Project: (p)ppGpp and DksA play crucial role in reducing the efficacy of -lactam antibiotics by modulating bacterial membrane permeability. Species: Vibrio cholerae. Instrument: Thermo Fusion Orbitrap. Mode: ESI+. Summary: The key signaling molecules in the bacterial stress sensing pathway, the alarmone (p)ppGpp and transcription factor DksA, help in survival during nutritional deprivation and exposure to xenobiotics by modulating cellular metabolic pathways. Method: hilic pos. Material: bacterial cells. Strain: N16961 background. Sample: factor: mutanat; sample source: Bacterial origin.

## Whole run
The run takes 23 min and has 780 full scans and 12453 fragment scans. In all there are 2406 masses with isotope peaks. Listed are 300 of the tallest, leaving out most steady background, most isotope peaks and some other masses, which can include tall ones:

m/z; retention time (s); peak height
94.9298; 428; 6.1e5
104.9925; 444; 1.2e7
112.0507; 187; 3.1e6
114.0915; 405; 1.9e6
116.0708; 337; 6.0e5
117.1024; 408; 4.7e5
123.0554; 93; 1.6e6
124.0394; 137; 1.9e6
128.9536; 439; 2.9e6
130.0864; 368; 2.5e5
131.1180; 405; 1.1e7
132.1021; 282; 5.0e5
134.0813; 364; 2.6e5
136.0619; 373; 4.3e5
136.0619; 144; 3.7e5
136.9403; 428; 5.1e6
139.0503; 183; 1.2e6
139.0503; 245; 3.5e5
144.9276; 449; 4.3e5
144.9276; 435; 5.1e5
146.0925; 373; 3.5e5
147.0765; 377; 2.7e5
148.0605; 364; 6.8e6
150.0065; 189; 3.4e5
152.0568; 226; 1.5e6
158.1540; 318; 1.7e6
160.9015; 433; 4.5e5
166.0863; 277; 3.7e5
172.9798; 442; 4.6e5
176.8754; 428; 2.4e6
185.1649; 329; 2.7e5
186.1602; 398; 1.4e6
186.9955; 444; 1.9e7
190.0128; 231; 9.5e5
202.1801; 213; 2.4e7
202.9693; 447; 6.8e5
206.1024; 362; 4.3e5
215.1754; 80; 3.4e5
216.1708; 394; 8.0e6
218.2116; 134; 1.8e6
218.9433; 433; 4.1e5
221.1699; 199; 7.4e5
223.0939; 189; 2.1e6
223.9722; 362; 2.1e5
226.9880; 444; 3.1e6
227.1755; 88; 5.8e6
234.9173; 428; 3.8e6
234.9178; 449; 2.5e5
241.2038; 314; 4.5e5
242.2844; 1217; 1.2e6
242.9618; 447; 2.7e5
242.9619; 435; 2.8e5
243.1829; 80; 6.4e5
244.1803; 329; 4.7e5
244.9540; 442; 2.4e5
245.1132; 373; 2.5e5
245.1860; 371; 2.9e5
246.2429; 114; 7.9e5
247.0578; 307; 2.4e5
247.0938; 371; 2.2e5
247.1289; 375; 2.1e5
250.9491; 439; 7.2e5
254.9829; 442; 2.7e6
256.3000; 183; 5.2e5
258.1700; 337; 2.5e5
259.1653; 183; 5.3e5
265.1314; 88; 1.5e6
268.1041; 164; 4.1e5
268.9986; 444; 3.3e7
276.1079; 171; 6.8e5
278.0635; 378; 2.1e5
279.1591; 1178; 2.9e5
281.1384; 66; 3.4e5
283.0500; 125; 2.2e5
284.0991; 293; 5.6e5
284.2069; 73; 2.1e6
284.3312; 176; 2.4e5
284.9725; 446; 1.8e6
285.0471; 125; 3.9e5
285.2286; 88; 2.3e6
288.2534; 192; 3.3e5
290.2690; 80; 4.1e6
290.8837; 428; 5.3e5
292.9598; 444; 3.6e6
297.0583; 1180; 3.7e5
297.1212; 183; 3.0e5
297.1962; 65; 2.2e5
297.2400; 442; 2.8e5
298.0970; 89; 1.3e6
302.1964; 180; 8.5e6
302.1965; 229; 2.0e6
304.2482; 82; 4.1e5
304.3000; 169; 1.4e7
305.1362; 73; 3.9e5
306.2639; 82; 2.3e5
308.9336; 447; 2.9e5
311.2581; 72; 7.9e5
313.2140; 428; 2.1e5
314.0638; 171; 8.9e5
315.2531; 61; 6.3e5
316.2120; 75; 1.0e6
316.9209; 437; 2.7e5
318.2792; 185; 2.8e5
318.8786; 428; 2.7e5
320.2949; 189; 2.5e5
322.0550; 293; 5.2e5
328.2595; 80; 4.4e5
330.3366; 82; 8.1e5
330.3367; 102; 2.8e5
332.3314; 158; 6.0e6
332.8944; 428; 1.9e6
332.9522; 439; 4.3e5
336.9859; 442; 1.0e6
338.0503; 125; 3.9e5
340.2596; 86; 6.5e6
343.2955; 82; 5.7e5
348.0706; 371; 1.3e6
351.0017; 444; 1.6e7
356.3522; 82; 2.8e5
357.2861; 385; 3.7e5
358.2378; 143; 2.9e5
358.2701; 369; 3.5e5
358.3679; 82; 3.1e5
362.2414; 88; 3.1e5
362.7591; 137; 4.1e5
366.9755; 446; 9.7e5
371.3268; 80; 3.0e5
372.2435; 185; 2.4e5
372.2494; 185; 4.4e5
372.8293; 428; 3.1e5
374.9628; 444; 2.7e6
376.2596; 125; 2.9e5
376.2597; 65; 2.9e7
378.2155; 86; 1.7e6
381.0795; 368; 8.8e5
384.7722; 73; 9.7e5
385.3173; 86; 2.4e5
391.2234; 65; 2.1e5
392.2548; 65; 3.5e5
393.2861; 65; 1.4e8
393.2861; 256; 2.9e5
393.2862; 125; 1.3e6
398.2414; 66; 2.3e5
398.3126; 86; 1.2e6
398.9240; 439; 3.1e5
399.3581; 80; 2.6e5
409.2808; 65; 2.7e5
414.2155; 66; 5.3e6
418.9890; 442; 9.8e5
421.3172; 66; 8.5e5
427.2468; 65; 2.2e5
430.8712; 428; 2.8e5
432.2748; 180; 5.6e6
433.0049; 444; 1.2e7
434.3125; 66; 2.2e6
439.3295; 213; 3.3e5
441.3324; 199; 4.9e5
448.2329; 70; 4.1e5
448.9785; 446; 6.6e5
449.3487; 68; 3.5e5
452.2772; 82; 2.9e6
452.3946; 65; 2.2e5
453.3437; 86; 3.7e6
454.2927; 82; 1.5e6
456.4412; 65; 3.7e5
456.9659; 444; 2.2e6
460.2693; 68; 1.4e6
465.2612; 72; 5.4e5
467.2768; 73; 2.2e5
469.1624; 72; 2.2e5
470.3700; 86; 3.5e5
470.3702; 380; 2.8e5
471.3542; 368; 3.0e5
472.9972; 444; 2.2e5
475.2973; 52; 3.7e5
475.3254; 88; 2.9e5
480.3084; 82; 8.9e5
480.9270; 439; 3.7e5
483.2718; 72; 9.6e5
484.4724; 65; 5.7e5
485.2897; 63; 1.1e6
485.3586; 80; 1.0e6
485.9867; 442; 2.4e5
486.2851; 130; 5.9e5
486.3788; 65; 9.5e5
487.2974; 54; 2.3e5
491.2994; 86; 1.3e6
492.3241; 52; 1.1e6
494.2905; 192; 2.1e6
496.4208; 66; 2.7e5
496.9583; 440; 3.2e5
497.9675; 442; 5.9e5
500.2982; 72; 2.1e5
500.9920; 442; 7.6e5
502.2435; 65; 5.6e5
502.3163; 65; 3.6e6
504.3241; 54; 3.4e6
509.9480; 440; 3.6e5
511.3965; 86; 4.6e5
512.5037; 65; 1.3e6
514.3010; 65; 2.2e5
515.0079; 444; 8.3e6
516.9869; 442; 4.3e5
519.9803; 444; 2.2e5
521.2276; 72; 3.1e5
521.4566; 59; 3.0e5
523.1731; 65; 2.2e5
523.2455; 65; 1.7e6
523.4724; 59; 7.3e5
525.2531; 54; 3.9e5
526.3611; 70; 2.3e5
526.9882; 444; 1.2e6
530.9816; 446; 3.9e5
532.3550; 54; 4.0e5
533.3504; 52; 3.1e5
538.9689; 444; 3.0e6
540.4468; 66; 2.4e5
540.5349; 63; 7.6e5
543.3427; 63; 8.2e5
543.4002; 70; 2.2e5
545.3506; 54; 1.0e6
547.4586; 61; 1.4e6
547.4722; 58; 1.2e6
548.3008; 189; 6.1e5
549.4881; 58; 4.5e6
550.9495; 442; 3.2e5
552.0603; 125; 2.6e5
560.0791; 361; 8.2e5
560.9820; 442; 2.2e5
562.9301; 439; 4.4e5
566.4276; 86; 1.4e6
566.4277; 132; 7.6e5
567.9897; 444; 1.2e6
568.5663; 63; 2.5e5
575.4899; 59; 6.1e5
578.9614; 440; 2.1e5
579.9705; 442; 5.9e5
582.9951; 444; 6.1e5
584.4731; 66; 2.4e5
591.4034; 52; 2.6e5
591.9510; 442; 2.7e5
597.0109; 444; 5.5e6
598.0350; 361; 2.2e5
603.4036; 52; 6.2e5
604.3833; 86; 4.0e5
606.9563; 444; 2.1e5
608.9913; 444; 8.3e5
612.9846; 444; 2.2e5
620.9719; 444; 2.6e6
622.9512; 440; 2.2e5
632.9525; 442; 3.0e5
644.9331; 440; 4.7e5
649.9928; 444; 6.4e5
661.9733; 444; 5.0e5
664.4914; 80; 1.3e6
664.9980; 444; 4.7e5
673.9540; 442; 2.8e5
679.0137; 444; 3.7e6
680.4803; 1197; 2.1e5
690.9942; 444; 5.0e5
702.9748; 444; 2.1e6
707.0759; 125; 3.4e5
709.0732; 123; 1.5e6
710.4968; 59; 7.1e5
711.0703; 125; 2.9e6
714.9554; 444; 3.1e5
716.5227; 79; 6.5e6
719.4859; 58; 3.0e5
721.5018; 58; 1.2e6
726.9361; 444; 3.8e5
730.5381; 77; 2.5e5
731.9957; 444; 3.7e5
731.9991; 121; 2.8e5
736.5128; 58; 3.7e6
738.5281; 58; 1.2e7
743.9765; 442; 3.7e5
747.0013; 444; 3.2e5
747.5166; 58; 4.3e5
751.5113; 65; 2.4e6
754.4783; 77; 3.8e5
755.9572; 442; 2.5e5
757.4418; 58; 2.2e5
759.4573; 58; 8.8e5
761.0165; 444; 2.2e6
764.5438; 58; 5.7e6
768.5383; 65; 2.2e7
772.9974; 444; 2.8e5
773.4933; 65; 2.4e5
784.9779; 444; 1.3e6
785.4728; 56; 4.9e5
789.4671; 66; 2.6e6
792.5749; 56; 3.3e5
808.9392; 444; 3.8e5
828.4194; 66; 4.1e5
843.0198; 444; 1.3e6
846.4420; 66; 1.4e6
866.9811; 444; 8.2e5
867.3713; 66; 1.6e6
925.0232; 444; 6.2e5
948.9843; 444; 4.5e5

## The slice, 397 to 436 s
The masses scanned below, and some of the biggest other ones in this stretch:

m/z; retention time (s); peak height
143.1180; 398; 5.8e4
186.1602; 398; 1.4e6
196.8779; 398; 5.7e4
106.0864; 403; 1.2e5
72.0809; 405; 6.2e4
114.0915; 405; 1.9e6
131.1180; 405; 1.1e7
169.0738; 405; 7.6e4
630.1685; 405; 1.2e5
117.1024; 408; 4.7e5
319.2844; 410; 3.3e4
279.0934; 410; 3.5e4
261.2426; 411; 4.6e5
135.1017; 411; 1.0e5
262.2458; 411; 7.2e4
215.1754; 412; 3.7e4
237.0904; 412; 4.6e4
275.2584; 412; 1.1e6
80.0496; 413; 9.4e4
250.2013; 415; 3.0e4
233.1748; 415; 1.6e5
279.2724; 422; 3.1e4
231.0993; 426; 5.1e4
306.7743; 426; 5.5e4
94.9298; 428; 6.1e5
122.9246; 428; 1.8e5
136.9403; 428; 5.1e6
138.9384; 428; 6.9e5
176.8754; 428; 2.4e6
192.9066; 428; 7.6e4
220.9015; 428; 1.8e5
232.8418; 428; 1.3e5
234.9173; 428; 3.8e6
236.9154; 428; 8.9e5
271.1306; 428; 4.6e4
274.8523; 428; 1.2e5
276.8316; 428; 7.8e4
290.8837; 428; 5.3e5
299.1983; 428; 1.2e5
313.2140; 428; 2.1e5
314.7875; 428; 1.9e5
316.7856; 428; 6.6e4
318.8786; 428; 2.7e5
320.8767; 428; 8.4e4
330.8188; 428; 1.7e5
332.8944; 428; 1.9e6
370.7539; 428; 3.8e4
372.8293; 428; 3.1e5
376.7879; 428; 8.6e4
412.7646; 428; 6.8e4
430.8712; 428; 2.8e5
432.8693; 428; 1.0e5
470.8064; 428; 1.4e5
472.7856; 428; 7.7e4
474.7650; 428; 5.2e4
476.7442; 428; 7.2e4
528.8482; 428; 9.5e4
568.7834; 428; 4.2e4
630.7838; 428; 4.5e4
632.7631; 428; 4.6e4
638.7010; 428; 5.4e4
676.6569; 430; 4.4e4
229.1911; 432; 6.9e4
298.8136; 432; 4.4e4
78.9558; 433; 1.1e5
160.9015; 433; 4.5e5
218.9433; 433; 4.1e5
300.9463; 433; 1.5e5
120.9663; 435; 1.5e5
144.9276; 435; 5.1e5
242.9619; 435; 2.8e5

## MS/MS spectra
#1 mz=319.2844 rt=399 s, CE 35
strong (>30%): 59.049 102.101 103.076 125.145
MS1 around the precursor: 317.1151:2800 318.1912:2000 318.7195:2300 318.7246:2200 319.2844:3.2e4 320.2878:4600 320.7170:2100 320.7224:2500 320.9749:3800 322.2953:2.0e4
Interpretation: Composition C18H39O4+; not identified further.
Fragment ions: m/z 59.049 C3H7O+; m/z 103.076 C5H11O2+
Structure candidates for C18H38O4 [M+H]+, most likely first: 1-[2-[2-(2-methoxyethoxy)ethoxy]ethoxy]undecane, CCCCCCCCCCCOCCOCCOCCOC, p=0.37; something else, p=0.63

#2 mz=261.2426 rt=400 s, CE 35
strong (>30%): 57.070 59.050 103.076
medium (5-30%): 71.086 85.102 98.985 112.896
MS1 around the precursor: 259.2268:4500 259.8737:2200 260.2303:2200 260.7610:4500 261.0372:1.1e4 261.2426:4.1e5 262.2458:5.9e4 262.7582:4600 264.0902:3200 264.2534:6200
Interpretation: Ion C15H33O3+, likely [M+H]+ of C15H32O3; structure open. Likely class: Organooxygen compounds.
Fragment ions: m/z 57.070 C4H9+; m/z 59.050 C3H7O+; m/z 71.086 C5H11+; m/z 85.102 C6H13+; m/z 103.076 C5H11O2+
Structure candidates for C15H32O3 [M+H]+, most likely first: 1-[2-(2-methoxyethoxy)ethoxy]decane, CCCCCCCCCCOCCOCCOC, p=0.45; something else, p=0.55

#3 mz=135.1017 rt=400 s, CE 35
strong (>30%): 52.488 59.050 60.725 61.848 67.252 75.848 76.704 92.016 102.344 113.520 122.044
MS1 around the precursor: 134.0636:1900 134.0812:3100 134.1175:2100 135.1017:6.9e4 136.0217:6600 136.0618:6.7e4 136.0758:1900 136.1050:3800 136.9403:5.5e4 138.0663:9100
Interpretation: Ion C6H15O3+, likely [M+H]+ of C6H14O3; structure open. Some main peaks are unassigned, so the spectrum may be mixed.

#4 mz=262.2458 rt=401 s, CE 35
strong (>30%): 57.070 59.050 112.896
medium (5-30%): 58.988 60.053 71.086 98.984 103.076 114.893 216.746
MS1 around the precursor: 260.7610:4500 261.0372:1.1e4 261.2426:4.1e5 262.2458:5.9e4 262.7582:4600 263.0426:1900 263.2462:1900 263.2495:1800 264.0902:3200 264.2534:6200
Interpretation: Composition C15H33O3+; not identified further. The selected precursor is its M+1 isotope peak.

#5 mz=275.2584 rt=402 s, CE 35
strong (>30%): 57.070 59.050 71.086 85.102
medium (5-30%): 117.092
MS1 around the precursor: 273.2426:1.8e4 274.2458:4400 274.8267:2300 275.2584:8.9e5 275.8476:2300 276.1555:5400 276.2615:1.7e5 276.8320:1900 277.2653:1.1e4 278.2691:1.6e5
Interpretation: Ion C16H35O3+, likely [M+H]+ of C16H34O3; structure open.
Fragment ions: m/z 57.070 C4H9+; m/z 59.050 C3H7O+; m/z 71.086 C5H11+; m/z 85.102 C6H13+; m/z 117.092 C6H13O2+
Structure candidates for C16H34O3 [M+H]+, most likely first: 1-(1-decoxypropan-2-yloxy)propan-2-ol, CCCCCCCCCCOCC(C)OCC(C)O, p=0.11; CC(C)CCCC(C)CCOCC(C)OCC(C)O (in silico), p=0.08; something else, p=0.81

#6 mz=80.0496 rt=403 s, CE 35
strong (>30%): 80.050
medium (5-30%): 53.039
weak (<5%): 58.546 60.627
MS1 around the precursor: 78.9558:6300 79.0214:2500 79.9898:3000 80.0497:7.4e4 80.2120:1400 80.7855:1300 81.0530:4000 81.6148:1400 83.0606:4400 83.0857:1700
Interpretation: Composition C5H6N+; not identified further. This scan alone may not settle the call.
Fragment ions: m/z 53.039 C4H5+ (HCN lost); m/z 80.050 precursor

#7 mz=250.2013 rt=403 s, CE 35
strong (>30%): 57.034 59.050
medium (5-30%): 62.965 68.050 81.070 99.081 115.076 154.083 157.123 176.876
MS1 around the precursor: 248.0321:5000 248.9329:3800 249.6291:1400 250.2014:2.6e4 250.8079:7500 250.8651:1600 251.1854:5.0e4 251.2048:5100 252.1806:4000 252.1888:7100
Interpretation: Best ion formula, uncertain: C12H28NO4+.
Fragment ions: m/z 57.034 C3H5O+; m/z 59.050 C3H7O+; m/z 81.070 C6H9+; m/z 99.081 C6H11O+; m/z 115.076 C6H11O2+; m/z 157.123 C9H17O2+

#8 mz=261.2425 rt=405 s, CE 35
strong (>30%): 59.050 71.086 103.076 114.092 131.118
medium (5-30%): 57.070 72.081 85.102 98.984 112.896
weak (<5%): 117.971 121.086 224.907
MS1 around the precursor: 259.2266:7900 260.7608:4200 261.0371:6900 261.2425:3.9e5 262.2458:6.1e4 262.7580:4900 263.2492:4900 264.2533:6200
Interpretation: Ion C15H33O3+, likely [M+H]+ of C15H32O3; structure open. Likely class: Organooxygen compounds.
Fragment ions: m/z 57.070 C4H9+; m/z 59.050 C3H7O+; m/z 71.086 C5H11+; m/z 85.102 C6H13+; m/z 103.076 C5H11O2+; m/z 121.086 C5H13O3+
Structure candidates for C15H32O3 [M+H]+, most likely first: 1-[2-(2-methoxyethoxy)ethoxy]decane, CCCCCCCCCCOCCOCCOC, p=0.45; something else, p=0.55

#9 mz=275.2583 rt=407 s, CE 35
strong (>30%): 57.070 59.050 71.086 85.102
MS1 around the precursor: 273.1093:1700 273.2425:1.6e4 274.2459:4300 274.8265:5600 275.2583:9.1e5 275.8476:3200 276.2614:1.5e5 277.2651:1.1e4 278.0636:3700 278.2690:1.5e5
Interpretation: Ion C16H35O3+, likely [M+H]+ of C16H34O3; structure open.
Fragment ions: m/z 57.070 C4H9+; m/z 59.050 C3H7O+; m/z 71.086 C5H11+; m/z 85.102 C6H13+
Structure candidates for C16H34O3 [M+H]+, most likely first: 1-(1-decoxypropan-2-yloxy)propan-2-ol, CCCCCCCCCCOCC(C)OCC(C)O, p=0.11; CC(C)CCCC(C)CCOCC(C)OCC(C)O (in silico), p=0.08; something else, p=0.81

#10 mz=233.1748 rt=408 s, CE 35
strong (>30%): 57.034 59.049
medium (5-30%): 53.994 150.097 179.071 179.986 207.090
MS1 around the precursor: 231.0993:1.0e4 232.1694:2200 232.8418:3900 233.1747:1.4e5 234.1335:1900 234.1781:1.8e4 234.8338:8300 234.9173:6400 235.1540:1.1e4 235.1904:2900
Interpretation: Composition C12H25O4+; not identified further.
Fragment ions: m/z 57.034 C3H5O+; m/z 59.049 C3H7O+

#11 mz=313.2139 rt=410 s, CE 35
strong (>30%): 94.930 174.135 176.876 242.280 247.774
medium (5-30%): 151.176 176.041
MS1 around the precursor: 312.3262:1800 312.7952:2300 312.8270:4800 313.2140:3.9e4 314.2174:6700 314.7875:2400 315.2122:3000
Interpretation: Composition C16H34KO3+; not identified further. Another ion of the same compound would help confirm this. Some main peaks are unassigned, so the spectrum may be mixed.

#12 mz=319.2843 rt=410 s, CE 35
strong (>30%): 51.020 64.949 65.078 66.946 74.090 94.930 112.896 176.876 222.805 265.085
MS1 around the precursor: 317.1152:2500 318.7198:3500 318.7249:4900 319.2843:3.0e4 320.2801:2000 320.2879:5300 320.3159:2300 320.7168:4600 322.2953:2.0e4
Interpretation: Composition C18H39O4+; not identified further. This scan alone may not settle the call. Some main peaks are unassigned, so the spectrum may be mixed.

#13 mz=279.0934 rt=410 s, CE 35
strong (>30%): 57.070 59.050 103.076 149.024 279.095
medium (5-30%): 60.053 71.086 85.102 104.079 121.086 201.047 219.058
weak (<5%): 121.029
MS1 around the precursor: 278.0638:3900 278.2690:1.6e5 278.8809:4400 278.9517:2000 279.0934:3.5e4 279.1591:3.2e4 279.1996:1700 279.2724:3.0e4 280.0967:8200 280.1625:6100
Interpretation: Best ion formula, uncertain: C18H16OP+. The spectrum may be mixed.

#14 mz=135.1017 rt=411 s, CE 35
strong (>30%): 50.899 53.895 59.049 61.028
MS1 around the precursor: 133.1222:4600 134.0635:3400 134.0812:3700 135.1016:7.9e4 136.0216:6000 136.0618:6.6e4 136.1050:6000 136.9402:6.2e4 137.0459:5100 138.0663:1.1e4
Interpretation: Ion C6H15O3+, likely [M+H]+ of C6H14O3; structure open.
Fragment ions: m/z 59.049 C3H7O+ (C3H8O2 lost); m/z 61.028 C2H5O2+ (C4H10O lost)
Structure candidates for C6H14O3 [M+H]+, most likely first: 1,2,6-Hexanetriol, OCCCCC(O)CO, p=0.41; Diglyme, COCCOCCOC, p=0.11; 1-(ethoxymethoxy)propan-1-ol, CCOCOC(O)CC, p=0.06; something else, p=0.42

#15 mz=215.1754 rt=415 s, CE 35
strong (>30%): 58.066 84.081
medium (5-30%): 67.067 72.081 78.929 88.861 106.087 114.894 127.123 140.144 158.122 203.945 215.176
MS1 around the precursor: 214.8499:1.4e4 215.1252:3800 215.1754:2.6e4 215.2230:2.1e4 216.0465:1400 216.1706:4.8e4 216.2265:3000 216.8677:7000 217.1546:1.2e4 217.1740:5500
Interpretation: Ion C11H23N2O2+, likely [M+H]+ of C11H22N2O2; structure open. The spectrum may be mixed.
Fragment ions: m/z 58.066 C3H8N+; m/z 72.081 C4H10N+; m/z 84.081 C5H10N+; m/z 106.087 C4H12NO2+; m/z 127.123 C7H15N2+ (C4H8O2 lost); m/z 140.144 C9H18N+ (C2H5NO2 lost); m/z 215.176 precursor

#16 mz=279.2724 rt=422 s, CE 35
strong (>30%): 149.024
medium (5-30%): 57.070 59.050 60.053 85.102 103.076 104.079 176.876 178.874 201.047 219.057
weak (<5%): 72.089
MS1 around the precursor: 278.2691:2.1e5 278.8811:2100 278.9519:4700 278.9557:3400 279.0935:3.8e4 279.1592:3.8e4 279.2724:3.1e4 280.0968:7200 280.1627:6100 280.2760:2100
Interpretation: Composition C15H36NO3+; not identified further. The selected precursor is its M+1 isotope peak. The spectrum may be mixed.

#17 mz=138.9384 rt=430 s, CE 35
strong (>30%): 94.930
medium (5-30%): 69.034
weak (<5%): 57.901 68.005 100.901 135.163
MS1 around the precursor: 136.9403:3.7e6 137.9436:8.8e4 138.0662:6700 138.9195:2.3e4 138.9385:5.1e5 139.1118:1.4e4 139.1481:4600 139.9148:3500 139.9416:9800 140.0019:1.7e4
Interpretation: Reads as inorganic or metal-containing ion.

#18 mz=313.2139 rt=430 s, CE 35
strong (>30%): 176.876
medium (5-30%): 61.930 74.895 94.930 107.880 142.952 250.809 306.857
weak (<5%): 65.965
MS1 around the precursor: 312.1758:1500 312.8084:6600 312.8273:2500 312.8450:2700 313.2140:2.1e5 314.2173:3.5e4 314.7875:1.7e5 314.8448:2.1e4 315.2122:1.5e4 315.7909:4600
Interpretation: Best ion formula, uncertain: C16H34KO3+. Another ion of the same compound would help confirm this. Some main peaks are unassigned, so the spectrum may be mixed.

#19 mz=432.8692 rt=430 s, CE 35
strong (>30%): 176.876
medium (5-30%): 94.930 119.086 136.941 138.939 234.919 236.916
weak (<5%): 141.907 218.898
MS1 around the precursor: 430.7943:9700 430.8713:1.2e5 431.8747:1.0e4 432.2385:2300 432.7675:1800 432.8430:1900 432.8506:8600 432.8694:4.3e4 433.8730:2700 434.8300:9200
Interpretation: Reads as inorganic or metal-containing ion.

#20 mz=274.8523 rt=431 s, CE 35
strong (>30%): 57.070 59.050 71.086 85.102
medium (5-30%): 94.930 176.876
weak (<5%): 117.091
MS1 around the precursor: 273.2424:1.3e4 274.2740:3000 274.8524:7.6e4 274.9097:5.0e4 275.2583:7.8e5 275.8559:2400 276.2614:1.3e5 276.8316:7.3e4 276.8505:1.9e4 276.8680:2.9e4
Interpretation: Unknown. The spectrum may be mixed.

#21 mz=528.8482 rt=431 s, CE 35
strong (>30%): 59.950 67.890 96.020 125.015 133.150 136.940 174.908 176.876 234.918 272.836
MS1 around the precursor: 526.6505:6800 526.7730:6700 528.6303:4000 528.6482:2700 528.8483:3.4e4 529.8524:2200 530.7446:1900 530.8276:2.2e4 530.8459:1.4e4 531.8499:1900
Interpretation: Reads as inorganic or metal-containing ion.

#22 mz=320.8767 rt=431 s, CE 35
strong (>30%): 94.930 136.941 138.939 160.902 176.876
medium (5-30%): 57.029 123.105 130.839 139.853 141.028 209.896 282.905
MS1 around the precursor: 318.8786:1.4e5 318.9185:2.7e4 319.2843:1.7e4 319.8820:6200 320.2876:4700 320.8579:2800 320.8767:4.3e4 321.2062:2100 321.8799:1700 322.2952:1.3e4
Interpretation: Reads as inorganic or metal-containing ion.

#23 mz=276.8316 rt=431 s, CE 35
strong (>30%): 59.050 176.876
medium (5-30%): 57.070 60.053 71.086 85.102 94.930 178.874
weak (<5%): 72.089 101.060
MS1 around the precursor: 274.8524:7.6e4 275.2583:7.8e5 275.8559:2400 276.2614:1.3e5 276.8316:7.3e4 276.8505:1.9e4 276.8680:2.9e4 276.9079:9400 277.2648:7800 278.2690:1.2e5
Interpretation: Unknown. The spectrum may be mixed.

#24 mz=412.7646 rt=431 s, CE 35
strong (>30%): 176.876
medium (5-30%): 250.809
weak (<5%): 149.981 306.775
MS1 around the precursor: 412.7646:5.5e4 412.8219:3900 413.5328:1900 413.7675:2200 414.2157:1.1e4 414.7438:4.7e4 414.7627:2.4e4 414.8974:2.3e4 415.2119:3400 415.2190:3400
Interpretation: Reads as inorganic or metal-containing ion.

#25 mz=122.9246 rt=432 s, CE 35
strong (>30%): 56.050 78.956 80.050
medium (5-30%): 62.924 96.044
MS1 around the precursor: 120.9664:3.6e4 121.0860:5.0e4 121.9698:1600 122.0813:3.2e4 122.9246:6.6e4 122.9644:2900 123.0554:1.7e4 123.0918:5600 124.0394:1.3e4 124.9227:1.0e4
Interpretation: Not annotated.

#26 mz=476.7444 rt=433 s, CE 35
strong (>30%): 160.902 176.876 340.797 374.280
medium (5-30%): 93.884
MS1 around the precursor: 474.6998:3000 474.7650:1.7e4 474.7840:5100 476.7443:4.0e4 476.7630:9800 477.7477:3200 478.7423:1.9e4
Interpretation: Reads as inorganic or metal-containing ion.

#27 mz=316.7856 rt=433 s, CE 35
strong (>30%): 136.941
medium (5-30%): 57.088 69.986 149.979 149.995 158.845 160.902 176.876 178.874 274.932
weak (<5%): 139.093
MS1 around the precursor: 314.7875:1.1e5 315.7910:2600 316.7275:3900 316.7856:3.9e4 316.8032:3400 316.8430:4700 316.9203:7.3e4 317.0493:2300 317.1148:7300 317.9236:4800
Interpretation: Reads as inorganic or metal-containing ion. The spectrum may be mixed.

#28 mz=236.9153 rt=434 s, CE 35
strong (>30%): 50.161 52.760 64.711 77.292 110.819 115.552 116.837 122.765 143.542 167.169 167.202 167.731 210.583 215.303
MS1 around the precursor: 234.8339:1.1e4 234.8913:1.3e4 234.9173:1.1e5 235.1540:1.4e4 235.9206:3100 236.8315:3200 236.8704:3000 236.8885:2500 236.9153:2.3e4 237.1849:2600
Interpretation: Best ion formula, uncertain: C3H4NaO5P2S+. This scan alone may not settle the call. Some main peaks are unassigned, so the spectrum may be mixed.

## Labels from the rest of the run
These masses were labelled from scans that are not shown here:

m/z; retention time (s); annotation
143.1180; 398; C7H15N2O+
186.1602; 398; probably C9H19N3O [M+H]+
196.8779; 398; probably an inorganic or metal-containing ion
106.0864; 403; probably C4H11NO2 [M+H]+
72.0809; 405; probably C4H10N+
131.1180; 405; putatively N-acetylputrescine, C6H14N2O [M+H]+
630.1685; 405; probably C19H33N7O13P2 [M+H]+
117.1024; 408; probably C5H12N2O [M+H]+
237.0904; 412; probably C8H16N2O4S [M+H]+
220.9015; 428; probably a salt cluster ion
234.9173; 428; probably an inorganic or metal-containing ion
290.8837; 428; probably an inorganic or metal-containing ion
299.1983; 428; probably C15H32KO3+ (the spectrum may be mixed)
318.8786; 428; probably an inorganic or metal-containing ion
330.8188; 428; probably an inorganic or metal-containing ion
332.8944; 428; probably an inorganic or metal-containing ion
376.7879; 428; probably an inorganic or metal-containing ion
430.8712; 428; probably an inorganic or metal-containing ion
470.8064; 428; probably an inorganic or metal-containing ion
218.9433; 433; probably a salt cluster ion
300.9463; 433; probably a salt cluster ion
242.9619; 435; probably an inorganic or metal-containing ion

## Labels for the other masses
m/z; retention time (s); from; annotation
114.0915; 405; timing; probably [M+H-NH3]+ of the molecule that gives 131.1180 (putatively N-acetylputrescine)
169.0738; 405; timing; probably [M+K]+ of the molecule that gives 131.1180 (putatively N-acetylputrescine)
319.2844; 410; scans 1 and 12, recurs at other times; C18H39O4+ (perhaps background, or a peak's tail)
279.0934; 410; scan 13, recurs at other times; tentatively C18H16OP+ (the spectrum may be mixed) (perhaps background, or a peak's tail)
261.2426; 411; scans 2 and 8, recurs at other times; probably C15H32O3 [M+H]+ (perhaps background, or a peak's tail)
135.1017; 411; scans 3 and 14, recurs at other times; probably C6H14O3 [M+H]+ (the spectrum may be mixed) (perhaps background, or a peak's tail)
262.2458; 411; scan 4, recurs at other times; perhaps an isotope peak of C15H33O3+ (perhaps background, or a peak's tail)
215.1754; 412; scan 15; probably C11H22N2O2 [M+H]+ (the spectrum may be mixed)
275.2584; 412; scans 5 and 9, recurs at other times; probably C16H34O3 [M+H]+ (perhaps background, or a peak's tail)
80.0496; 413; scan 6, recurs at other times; probably C5H6N+ (perhaps background, or a peak's tail)
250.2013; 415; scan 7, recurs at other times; tentatively C12H28NO4+ (perhaps background, or a peak's tail)
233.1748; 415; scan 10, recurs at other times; C12H25O4+ (perhaps background, or a peak's tail)
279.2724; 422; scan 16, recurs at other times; perhaps an isotope peak of C15H36NO3+ (perhaps background, or a peak's tail)
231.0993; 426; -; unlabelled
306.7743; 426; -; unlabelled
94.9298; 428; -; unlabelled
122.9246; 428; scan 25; unlabelled
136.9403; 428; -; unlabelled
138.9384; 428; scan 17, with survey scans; probably an isotope peak of 136.9403
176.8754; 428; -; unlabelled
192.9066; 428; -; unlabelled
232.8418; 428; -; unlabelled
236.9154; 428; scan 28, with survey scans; probably an isotope peak of 234.9173, and not the ion that its scan alone suggests
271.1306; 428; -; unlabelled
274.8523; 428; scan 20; unlabelled
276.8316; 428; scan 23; unlabelled
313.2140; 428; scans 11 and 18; probably C16H34KO3+ (the spectrum may be mixed)
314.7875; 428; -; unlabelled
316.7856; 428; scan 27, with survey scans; probably an isotope peak of 314.7875
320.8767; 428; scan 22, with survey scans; probably an isotope peak of 318.8786
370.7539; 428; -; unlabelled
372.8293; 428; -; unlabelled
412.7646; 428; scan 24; probably an inorganic or metal-containing ion
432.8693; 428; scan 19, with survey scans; probably an isotope peak of 430.8712
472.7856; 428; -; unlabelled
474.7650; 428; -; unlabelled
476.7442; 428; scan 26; probably an inorganic or metal-containing ion
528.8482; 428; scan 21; probably an inorganic or metal-containing ion
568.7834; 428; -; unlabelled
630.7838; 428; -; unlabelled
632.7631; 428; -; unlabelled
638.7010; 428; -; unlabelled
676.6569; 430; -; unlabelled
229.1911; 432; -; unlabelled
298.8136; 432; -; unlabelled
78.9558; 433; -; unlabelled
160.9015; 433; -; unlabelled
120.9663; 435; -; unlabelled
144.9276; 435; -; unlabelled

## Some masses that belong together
- At 405 s, 3 masses probably come from one molecule, putatively N-acetylputrescine (C6H14N2O): 131.1180 [M+H]+, 169.0738 [M+K]+ and 114.0915 [M+H-NH3]+.